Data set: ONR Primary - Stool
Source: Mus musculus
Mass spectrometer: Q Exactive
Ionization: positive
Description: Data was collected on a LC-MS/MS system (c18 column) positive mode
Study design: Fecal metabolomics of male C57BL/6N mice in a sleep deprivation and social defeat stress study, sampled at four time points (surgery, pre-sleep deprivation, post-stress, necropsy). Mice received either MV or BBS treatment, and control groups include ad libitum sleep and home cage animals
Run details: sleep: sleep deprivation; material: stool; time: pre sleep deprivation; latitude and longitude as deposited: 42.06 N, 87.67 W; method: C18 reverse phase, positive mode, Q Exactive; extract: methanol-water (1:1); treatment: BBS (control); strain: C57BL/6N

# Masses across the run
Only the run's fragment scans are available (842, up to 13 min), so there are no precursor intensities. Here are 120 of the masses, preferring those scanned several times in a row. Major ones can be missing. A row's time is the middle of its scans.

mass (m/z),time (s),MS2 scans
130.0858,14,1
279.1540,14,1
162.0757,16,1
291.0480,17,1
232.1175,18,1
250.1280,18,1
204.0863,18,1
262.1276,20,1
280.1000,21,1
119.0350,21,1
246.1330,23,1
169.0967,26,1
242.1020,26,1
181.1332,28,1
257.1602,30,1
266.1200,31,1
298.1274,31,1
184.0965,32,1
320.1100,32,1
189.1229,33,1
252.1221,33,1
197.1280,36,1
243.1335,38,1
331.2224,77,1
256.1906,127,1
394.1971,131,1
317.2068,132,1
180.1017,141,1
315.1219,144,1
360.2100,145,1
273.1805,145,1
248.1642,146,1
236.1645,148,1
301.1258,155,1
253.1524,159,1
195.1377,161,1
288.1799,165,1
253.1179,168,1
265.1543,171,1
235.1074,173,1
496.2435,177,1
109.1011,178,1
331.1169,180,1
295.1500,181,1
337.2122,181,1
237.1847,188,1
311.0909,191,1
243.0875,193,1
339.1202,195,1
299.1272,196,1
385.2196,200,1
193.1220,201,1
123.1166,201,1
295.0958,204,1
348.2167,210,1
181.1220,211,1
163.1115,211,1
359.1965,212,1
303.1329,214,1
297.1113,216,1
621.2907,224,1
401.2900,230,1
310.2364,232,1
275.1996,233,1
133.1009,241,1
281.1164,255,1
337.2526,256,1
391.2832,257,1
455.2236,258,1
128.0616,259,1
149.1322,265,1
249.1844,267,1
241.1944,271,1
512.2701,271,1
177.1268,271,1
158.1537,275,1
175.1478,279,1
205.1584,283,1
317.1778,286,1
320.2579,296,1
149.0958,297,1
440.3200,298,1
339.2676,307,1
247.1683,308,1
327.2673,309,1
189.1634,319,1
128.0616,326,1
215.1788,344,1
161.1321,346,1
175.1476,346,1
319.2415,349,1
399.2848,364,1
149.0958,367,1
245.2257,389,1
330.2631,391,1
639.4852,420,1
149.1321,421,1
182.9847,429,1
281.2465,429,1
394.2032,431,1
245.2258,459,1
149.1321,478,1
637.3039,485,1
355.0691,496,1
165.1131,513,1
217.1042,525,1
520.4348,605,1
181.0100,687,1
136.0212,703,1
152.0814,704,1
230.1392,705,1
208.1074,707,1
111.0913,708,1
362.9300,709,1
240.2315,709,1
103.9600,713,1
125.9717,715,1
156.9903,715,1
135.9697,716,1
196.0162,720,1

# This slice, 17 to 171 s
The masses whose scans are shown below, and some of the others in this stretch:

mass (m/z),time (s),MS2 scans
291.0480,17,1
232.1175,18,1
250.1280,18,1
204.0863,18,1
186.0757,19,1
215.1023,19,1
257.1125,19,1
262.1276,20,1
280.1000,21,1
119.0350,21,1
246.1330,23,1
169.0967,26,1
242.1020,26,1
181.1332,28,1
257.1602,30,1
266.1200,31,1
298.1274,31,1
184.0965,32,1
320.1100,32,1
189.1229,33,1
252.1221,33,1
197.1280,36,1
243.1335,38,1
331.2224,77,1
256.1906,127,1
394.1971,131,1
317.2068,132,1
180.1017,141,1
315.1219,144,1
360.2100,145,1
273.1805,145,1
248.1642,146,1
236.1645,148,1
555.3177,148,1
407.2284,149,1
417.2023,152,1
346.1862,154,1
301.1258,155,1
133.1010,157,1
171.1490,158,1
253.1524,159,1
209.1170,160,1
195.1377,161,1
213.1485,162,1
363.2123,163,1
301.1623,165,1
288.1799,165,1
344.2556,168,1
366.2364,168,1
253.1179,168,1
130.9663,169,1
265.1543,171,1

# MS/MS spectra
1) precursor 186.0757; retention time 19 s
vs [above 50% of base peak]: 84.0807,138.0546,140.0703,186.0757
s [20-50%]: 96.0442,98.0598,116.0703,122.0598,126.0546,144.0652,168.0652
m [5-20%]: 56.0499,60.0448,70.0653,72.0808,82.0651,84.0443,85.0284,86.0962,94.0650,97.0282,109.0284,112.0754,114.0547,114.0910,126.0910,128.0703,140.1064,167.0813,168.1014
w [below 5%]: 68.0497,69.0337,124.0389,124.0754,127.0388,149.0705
The ion is C8H12NO4+. Estimated probability 1.00.
Peak assignments:
- 56.0499 = C3H6N+ loss of C5H6O4
- 60.0448 = C2H6NO+ loss of C6H6O3
- 68.0497 = C4H6N+ loss of C4H6O4
- 69.0337 = C4H5O+ loss of C4H7NO3
- 70.0653 = C4H8N+ loss of C4H4O4
- 72.0808 = C4H10N+ loss of C4H2O4
- 82.0651 = C5H8N+ loss of C3H4O4
- 84.0443 = C4H6NO+ loss of C4H6O3
- 84.0807 = C5H10N+ loss of C3H2O4
- 85.0284 = C4H5O2+ loss of C4H7NO2
- 86.0962 = C5H12N+ loss of C3O4
- 94.0650 = C6H8N+ loss of C2H4O4
- 96.0442 = C5H6NO+ loss of C3H6O3
- 97.0282 = C5H5O2+ loss of C3H7NO2
- 98.0598 = C5H8NO+ loss of C3H4O3
- 109.0284 = C6H5O2+ loss of C2H7NO2
- 112.0754 = C6H10NO+ loss of C2H2O3
- 114.0547 = C5H8NO2+ loss of C3H4O2
- 114.0910 = C6H12NO+ loss of C2O3
- 116.0703 = C5H10NO2+ loss of C3H2O2
- 122.0598 = C7H8NO+ loss of CH2O2 + H2O
- 124.0389 = C6H6NO2+ loss of C2H6O2
- 124.0754 = C7H10NO+ loss of CH2O3
- 126.0546 = C6H8NO2+ loss of C2H4O2
- 127.0388 = C6H7O3+ loss of C2H5NO
- 128.0703 = C6H10NO2+ loss of C2H2O2
- 138.0546 = C7H8NO2+ loss of CH4O2
- 140.0703 = C7H10NO2+ loss of CH2O2
- 144.0652 = C6H10NO3+ loss of C2H2O
- 168.0652 = C8H10NO3+ loss of H2O
- 186.0757 = precursor

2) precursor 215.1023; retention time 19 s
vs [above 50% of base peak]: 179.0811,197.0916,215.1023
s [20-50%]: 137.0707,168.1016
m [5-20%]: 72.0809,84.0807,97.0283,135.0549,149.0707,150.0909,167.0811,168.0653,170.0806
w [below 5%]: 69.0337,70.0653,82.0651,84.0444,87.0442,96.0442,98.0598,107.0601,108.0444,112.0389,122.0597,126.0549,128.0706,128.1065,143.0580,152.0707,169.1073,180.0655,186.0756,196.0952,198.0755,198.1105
The ion is C9H15N2O4+. Estimated probability 0.97.
Peak assignments:
- 69.0337 = C4H5O+ loss of C5H10N2O3
- 70.0653 = C4H8N+ loss of C5H7NO4
- 72.0809 = C4H10N+ loss of C5H5NO4
- 82.0651 = C5H8N+ loss of C4H7NO4
- 84.0444 = C4H6NO+ loss of C5H9NO3
- 84.0807 = C5H10N+ loss of C4H5NO4
- 87.0442 = C4H7O2+ loss of C5H8N2O2
- 96.0442 = C5H6NO+ loss of C4H9NO3
- 97.0283 = C5H5O2+ loss of C4H10N2O2
- 98.0598 = C5H8NO+ loss of C4H7NO3
- 107.0601 = C6H7N2+ loss of C3H8O4
- 108.0444 = C6H6NO+ loss of C3H9NO3
- 112.0389 = C5H6NO2+ loss of C4H9NO2
- 122.0597 = C7H8NO+ loss of C2H7NO3
- 126.0549 = C6H8NO2+ loss of C3H7NO2
- 128.0706 = C6H10NO2+ loss of C3H5NO2
- 128.1065 = C7H14NO+ loss of C2HNO3
- 135.0549 = C7H7N2O+
- 137.0707 = C7H9N2O+ loss of C2H6O3
- 149.0707 = C8H9N2O+
- 152.0707 = C8H10NO2+ loss of CH5NO2
- 167.0811 = C8H11N2O2+ loss of CH4O2
- 168.0653 = C8H10NO3+ loss of CH5NO
- 170.0806 = C8H12NO3+ loss of CH3NO
- 179.0811 = C9H11N2O2+ loss of 2 H2O
- 180.0655 = C9H10NO3+ loss of H2O + NH3
- 186.0756 = C8H12NO4+ loss of CH3N
- 197.0916 = C9H13N2O3+ loss of H2O
- 198.0755 = C9H12NO4+ loss of NH3
- 215.1023 = precursor

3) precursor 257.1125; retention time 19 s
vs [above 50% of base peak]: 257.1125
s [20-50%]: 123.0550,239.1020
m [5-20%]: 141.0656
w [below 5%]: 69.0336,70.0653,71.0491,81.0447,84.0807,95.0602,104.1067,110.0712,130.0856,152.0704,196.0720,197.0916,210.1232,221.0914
The ion is C11H17N2O5+. Estimated probability 0.99.
Peak assignments:
- 69.0336 = C4H5O+ loss of C7H12N2O4
- 70.0653 = C4H8N+ loss of C7H9NO5
- 71.0491 = C4H7O+ loss of C7H10N2O4
- 81.0447 = C4H5N2+ loss of C7H12O5
- 84.0807 = C5H10N+ loss of C6H7NO5
- 95.0602 = C5H7N2+ loss of C6H10O5
- 104.1067 = C5H14NO+ loss of C6H3NO4
- 123.0550 = C6H7N2O+ loss of C5H10O4
- 130.0856 = C6H12NO2+ loss of C5H5NO3
- 141.0656 = C6H9N2O2+ loss of C5H8O3
- 152.0704 = C8H10NO2+ loss of C3H7NO3
- 197.0916 = C9H13N2O3+ loss of C2H4O2
- 221.0914 = C11H13N2O3+ loss of 2 H2O
- 239.1020 = C11H15N2O4+ loss of H2O
- 257.1125 = precursor

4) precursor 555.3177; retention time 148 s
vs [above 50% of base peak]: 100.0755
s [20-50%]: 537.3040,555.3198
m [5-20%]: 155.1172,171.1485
Best ion formula, uncertain: C30H43N4O6+. A better scan would help confirm this. Estimated probability 0.67.
Peak assignments:
- 100.0755 = C5H10NO+
- 155.1172 = C8H15N2O+
- 171.1485 = C9H19N2O+
- 537.3040 = C30H41N4O5+ loss of H2O
- 555.3198 = precursor

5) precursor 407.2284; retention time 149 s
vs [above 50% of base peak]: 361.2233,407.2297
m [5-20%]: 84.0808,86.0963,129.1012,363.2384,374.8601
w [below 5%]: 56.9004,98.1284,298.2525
Best ion formula, uncertain: C20H31N4O5+. The call may need more than this one scan. Estimated probability 0.67.
Ranked candidates for C20H30N4O5 [M+H]+:
- Ile-Gln-Phe, CCC(C)C(N)C(=O)NC(CCC(N)=O)C(=O)NC(Cc1ccccc1)C(=O)O (22%)
- Leu-Gln-Phe, CC(C)CC(N)C(=O)NC(CCC(N)=O)C(=O)NC(Cc1ccccc1)C(=O)O (7%)
- something else (71%)
Peak assignments:
- 84.0808 = C5H10N+
- 86.0963 = C5H12N+
- 129.1012 = C6H13N2O+
- 361.2233 = C19H29N4O3+ loss of CH2O2
- 363.2384 = C19H31N4O3+ loss of CO2
- 407.2297 = precursor

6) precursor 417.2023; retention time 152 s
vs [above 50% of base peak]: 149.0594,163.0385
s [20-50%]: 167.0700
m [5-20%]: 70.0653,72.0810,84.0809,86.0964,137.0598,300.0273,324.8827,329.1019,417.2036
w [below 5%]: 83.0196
Small ions: 137.0598 C8H9O2+, 86.0964 C5H12N+, 84.0809 C5H10N+, 72.0810 C4H10N+, 70.0653 C4H8N+. Ranked ion formulas (unconfirmed): C22H29N2O6+ 0.11. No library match.

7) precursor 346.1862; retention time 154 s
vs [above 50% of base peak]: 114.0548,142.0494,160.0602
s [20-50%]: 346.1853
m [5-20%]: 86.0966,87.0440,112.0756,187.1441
Small ions: 160.0602 C6H10NO4+, 142.0494 C6H8NO3+, 114.0548 C5H8NO2+, 112.0756 C6H10NO+, 87.0440 C4H7O2+, 86.0966 C5H12N+. No confident formula. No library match.

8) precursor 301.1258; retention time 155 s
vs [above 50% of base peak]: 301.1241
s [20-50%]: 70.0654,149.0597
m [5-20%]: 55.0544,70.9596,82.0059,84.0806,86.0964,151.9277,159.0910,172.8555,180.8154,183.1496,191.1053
Small ions: 159.0910 C10H11N2+, 86.0964 C5H12N+, 84.0806 C5H10N+, 70.0654 C4H8N+, 55.0544 C4H7+. No confident formula. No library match.

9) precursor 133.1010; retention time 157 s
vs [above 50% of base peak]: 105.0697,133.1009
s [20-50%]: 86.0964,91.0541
Precursor loses C2H4 to 105.0697, C3H6 to 91.0541. Small ions: 105.0697 C8H9+, 91.0541 C7H7+. No confident formula. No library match.

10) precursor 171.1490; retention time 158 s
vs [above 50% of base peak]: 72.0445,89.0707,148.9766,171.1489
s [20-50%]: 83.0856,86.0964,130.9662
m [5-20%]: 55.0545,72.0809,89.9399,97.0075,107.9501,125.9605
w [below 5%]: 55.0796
Tentatively 3-Cyclohexyl-1,1-dimethylurea, CN(C)C(=O)NC1CCCCC1 (C9H18N2O, [M+H]+). Estimated probability 0.59.
Ranked candidates for C9H18N2O [M+H]+:
- 3-Cyclohexyl-1,1-dimethylurea, CN(C)C(=O)NC1CCCCC1 (59%)
- something else (41%)
Peak assignments:
- 55.0545 = C4H7+ loss of C5H12N2O
- 72.0445 = C3H6NO+ loss of C6H13N
- 72.0809 = C4H10N+ loss of C5H9NO
- 83.0856 = C6H11+ loss of C3H8N2O
- 86.0964 = C5H12N+ loss of C4H7NO
- 89.0707 = C3H9N2O+ loss of C6H10
- 171.1489 = precursor

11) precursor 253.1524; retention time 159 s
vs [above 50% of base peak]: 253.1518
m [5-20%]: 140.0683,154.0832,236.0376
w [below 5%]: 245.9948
Best ion formula, uncertain: C11H22N2NaO3+. Estimated probability 0.60.
Peak assignments:
- 140.0683 = C5H11NNaO2+ loss of C6H11NO
- 154.0832 = C6H13NNaO2+ loss of C5H9NO
- 253.1518 = precursor

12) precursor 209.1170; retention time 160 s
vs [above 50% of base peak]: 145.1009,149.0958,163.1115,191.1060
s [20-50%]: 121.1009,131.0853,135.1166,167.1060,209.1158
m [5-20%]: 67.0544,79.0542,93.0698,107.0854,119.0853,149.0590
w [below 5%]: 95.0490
[M+H-H2O]+ of C12H18O4; a weak lead is 12-hydroxyjasmonic acid, O=C(O)CC1CCC(=O)C1CC=CCCO or something close to it. Estimated probability 0.62.
Ranked candidates for C12H18O4 [M+H-H2O]+:
- 12-hydroxyjasmonic acid, O=C(O)CC1CCC(=O)C1CC=CCCO (22%)
- 4'-hydroxyjasmonic acid, CC(O)C=CCC1C(=O)CCC1CC(=O)O (6%)
- something else (72%)
Peak assignments:
- 67.0544 = C5H7+ loss of C7H10O3
- 79.0542 = C6H7+ loss of C6H10O3
- 93.0698 = C7H9+ loss of C5H8O3
- 95.0490 = C6H7O+ loss of C6H10O2
- 107.0854 = C8H11+ loss of C4H6O3
- 119.0853 = C9H11+ loss of C3H6O3
- 121.1009 = C9H13+ loss of C3H4O3
- 131.0853 = C10H11+ loss of C2H6O3
- 135.1166 = C10H15+ loss of C2H2O3
- 145.1009 = C11H13+ loss of CH2O2 + H2O
- 149.0590 = C9H9O2+ loss of C3H8O
- 149.0958 = C10H13O+ loss of C2H4O2
- 163.1115 = C11H15O+ loss of CH2O2
- 167.1060 = C10H15O2+ loss of C2H2O
- 191.1060 = C12H15O2+ loss of H2O
- 209.1158 = precursor

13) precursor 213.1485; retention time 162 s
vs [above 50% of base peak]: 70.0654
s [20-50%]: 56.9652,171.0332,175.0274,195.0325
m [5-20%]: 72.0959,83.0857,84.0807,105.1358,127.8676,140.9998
Small ions: 83.0857 C6H11+. No confident formula. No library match.

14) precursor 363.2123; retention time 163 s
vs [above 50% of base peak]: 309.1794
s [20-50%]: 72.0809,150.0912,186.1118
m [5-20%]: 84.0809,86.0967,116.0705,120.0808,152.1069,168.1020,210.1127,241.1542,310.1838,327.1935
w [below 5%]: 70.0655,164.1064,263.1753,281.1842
Ion C16H31N2O7+, likely [M+H]+ of C16H30N2O7; structure open. Estimated probability 0.73.
Peak assignments:
- 70.0655 = C4H8N+
- 72.0809 = C4H10N+
- 84.0809 = C5H10N+
- 86.0967 = C5H12N+
- 116.0705 = C5H10NO2+
- 120.0808 = C8H10N+
- 150.0912 = C9H12NO+
- 152.1069 = C9H14NO+
- 164.1064 = C10H14NO+
- 168.1020 = C9H14NO2+ loss of C7H17NO5
- 186.1118 = C9H16NO3+ loss of C7H15NO4
- 241.1542 = C12H21N2O3+ loss of C4H10O4
- 263.1753 = C15H23N2O2+
- 309.1794 = C16H25N2O4+ loss of 3 H2O

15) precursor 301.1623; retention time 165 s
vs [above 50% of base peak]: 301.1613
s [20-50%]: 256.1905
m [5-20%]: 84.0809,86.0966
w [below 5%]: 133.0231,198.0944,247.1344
Small ions: 86.0966 C5H12N+, 84.0809 C5H10N+. No confident formula. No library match.

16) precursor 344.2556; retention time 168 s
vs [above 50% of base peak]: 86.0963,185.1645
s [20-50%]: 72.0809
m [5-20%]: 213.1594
Ion C17H34N3O4+, likely [M+H]+ of C17H33N3O4; structure open. Estimated probability 0.99. Likely class: Polypeptides.
Ranked candidates for C17H33N3O4 [M+H]+:
- Val-Ile-Ile, CCC(C)C(NC(=O)C(NC(=O)C(N)C(C)C)C(C)CC)C(=O)O (6%)
- Val-Ile-Leu, CCC(C)C(NC(=O)C(N)C(C)C)C(=O)NC(CC(C)C)C(=O)O (4%)
- Val-Leu-Ile, CCC(C)C(NC(=O)C(CC(C)C)NC(=O)C(N)C(C)C)C(=O)O (3%)
- something else (87%)
Peak assignments:
- 72.0809 = C4H10N+
- 86.0963 = C5H12N+
- 185.1645 = C10H21N2O+ loss of C7H13NO3
- 213.1594 = C11H21N2O2+ loss of C6H13NO2

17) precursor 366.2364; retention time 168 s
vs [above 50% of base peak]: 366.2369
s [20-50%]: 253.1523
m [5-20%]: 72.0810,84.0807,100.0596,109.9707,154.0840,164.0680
Comes out with scan 16, and the two masses fit one molecule, C17H33N3O4, as [M+H]+ there and [M+Na]+ here. That would make the ion C17H33N3NaO4+.
Peak assignments:
- 72.0810 = C4H10N+
- 84.0807 = C5H10N+
- 154.0840 = C6H13NNaO2+
- 164.0680 = C7H11NNaO2+
- 253.1523 = C11H22N2NaO3+ loss of C6H11NO
- 366.2369 = precursor

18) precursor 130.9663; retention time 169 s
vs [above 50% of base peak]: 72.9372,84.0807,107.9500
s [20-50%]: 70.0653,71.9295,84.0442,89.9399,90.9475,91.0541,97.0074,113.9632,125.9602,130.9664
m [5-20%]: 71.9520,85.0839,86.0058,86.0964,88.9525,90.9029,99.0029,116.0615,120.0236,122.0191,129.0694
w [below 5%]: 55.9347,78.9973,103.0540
Reads as inorganic or metal-containing ion. Estimated probability 0.80.

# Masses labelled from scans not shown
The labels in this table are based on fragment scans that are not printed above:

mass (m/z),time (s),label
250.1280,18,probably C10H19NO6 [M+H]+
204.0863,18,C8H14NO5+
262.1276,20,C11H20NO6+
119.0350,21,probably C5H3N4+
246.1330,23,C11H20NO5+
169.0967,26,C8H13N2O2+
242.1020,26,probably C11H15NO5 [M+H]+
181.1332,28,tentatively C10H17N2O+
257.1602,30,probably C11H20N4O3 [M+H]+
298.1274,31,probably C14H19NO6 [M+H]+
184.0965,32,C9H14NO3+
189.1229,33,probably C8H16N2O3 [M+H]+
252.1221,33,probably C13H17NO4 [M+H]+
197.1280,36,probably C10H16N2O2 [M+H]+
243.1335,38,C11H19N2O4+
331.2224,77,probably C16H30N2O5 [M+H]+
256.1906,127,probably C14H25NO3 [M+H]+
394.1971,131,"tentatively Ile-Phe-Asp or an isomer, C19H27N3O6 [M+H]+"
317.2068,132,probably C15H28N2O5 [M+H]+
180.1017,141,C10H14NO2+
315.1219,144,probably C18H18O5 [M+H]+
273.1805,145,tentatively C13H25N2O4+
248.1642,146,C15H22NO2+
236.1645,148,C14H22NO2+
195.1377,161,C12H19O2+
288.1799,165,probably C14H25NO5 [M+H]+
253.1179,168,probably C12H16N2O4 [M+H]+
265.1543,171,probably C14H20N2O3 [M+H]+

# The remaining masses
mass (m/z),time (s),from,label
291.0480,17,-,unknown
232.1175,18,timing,probably [M+H-H2O]+ of the molecule that gives 250.1280 (C10H19NO6)
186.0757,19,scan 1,C8H12NO4+
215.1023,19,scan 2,C9H15N2O4+
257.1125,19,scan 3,C11H17N2O5+
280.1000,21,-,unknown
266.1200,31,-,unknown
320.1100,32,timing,probably [M+Na]+ of the molecule that gives 298.1274 (C14H19NO6)
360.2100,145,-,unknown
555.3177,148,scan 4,tentatively C30H43N4O6+
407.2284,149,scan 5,tentatively C20H31N4O5+
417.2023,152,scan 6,unknown
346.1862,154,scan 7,unknown
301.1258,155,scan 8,unknown
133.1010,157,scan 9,unknown
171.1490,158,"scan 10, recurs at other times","tentatively 3-Cyclohexyl-1,1-dimethylurea, C9H18N2O [M+H]+ (perhaps background, or a peak's tail)"
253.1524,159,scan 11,tentatively C11H22N2NaO3+
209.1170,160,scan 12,"tentatively 12-hydroxyjasmonic acid or an isomer, C12H18O4 [M+H-H2O]+"
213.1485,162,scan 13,unknown
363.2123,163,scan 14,probably C16H30N2O7 [M+H]+
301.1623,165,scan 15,unknown
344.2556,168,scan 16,probably C17H33N3O4 [M+H]+
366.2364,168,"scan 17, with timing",probably [M+Na]+ of the molecule that gives 344.2556 (C17H33N3O4)
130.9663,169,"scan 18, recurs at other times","probably an inorganic or metal-containing ion (perhaps background, or a peak's tail)"

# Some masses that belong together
- At 18 s, 2 masses probably come from one molecule, C10H19NO6: 250.1280 [M+H]+ and 232.1175 [M+H-H2O]+.
- At 31 s, 2 masses probably come from one molecule, C14H19NO6: 298.1274 [M+H]+ and 320.1100 [M+Na]+.
- At 168 s, 2 masses probably come from one molecule, C17H33N3O4: 344.2556 [M+H]+ and 366.2364 [M+Na]+.